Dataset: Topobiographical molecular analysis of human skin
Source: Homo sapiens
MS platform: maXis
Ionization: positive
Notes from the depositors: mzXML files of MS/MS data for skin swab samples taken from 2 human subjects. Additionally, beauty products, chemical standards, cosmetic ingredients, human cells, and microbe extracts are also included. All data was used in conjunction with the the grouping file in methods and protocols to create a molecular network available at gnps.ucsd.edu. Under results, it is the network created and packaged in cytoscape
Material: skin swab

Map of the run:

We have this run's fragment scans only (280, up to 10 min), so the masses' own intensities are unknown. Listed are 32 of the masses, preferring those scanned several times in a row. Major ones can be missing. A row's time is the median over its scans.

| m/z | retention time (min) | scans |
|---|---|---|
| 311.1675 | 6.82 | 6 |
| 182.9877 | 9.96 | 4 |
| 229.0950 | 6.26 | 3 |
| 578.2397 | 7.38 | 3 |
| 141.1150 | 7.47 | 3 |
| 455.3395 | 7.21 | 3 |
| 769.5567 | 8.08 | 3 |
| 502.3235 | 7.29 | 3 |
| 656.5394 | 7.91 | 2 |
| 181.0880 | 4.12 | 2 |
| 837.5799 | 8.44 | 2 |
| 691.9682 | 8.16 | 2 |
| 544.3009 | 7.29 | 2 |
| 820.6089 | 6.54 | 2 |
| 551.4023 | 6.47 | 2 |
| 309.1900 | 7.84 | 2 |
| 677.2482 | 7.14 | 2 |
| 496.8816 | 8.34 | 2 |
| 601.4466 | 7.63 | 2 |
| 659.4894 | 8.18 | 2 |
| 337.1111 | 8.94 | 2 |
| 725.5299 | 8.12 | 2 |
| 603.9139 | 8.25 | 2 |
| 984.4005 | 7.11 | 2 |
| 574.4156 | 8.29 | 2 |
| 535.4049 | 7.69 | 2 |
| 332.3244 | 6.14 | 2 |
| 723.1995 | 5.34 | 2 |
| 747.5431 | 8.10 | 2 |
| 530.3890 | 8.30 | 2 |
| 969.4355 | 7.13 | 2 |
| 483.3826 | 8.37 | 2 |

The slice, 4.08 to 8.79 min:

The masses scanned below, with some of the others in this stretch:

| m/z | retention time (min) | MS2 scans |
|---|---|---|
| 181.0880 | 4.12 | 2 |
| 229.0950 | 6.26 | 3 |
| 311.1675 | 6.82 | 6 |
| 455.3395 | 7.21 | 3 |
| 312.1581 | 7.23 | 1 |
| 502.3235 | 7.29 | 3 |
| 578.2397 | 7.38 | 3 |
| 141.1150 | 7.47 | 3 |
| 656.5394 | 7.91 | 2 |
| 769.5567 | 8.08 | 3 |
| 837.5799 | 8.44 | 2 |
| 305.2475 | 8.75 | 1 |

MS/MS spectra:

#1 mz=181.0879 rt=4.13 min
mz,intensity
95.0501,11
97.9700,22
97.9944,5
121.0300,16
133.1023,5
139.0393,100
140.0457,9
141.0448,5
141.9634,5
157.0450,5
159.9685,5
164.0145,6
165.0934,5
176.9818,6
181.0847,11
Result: Tentatively Propylparaben, CCCOC(=O)c1ccc(O)cc1 (C10H12O3, [M+H]+). (p = 0.54). Likely class: Benzene and substituted derivatives.
Candidates for C10H12O3 [M+H]+, with the chance of each:
Propylparaben, CCCOC(=O)c1ccc(O)cc1: 0.54
Isopropylparaben, CC(C)OC(=O)c1ccc(O)cc1: 0.23
none of these: 0.23
Fragment ions:
m/z 95.0501 C6H7O+ (loss of C4H6O2)
m/z 139.0393 C7H7O3+ (loss of C3H6)
m/z 181.0847 C10H13O3+ (precursor)

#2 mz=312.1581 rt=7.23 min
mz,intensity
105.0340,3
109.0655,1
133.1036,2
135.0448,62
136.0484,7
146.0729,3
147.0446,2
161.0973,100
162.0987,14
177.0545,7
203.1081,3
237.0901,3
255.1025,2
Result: Tentative composition C19H22NO3+.

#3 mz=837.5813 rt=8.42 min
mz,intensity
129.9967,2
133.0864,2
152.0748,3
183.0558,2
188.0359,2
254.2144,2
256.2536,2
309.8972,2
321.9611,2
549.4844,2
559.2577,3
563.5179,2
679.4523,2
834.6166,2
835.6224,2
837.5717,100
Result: Tentative composition C46H86KO10+. This ion alone may not settle the call.

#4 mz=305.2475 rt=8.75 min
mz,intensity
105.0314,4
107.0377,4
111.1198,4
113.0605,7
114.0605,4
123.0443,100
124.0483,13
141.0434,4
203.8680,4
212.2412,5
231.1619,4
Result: Tentative composition C20H33O2+. (p = 0.71).
Candidates for C20H32O2 [M+H]+, with the chance of each:
11-methyldodecyl benzoate, CC(C)CCCCCCCCCCOC(=O)c1ccccc1: 0.39
tridecyl benzoate, CCCCCCCCCCCCCOC(=O)c1ccccc1: 0.14
3-methyldodecyl benzoate, CCCCCCCCCC(C)CCOC(=O)c1ccccc1: 0.04
none of these: 0.43
Fragment ions:
m/z 105.0314 C7H5O+
m/z 113.0605 C6H9O2+ (loss of C14H24)
m/z 123.0443 C7H7O2+ (loss of C13H26)

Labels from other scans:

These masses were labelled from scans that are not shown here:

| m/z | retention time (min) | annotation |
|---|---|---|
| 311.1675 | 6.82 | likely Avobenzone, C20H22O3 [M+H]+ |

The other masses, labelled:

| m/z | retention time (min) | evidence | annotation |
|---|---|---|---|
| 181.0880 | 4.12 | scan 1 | tentatively Propylparaben, C10H12O3 [M+H]+ |
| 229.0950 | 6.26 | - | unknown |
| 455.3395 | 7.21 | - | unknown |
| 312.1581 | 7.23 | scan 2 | tentatively C19H22NO3+ |
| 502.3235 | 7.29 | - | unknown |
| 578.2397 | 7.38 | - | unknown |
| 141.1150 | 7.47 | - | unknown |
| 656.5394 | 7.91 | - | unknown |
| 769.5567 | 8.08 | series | probably a PEG-type polymer or detergent, in a series 44.026 Da apart in neutral mass |
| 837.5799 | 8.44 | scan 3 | tentatively C46H86KO10+ |
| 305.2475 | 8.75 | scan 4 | tentatively C20H33O2+ |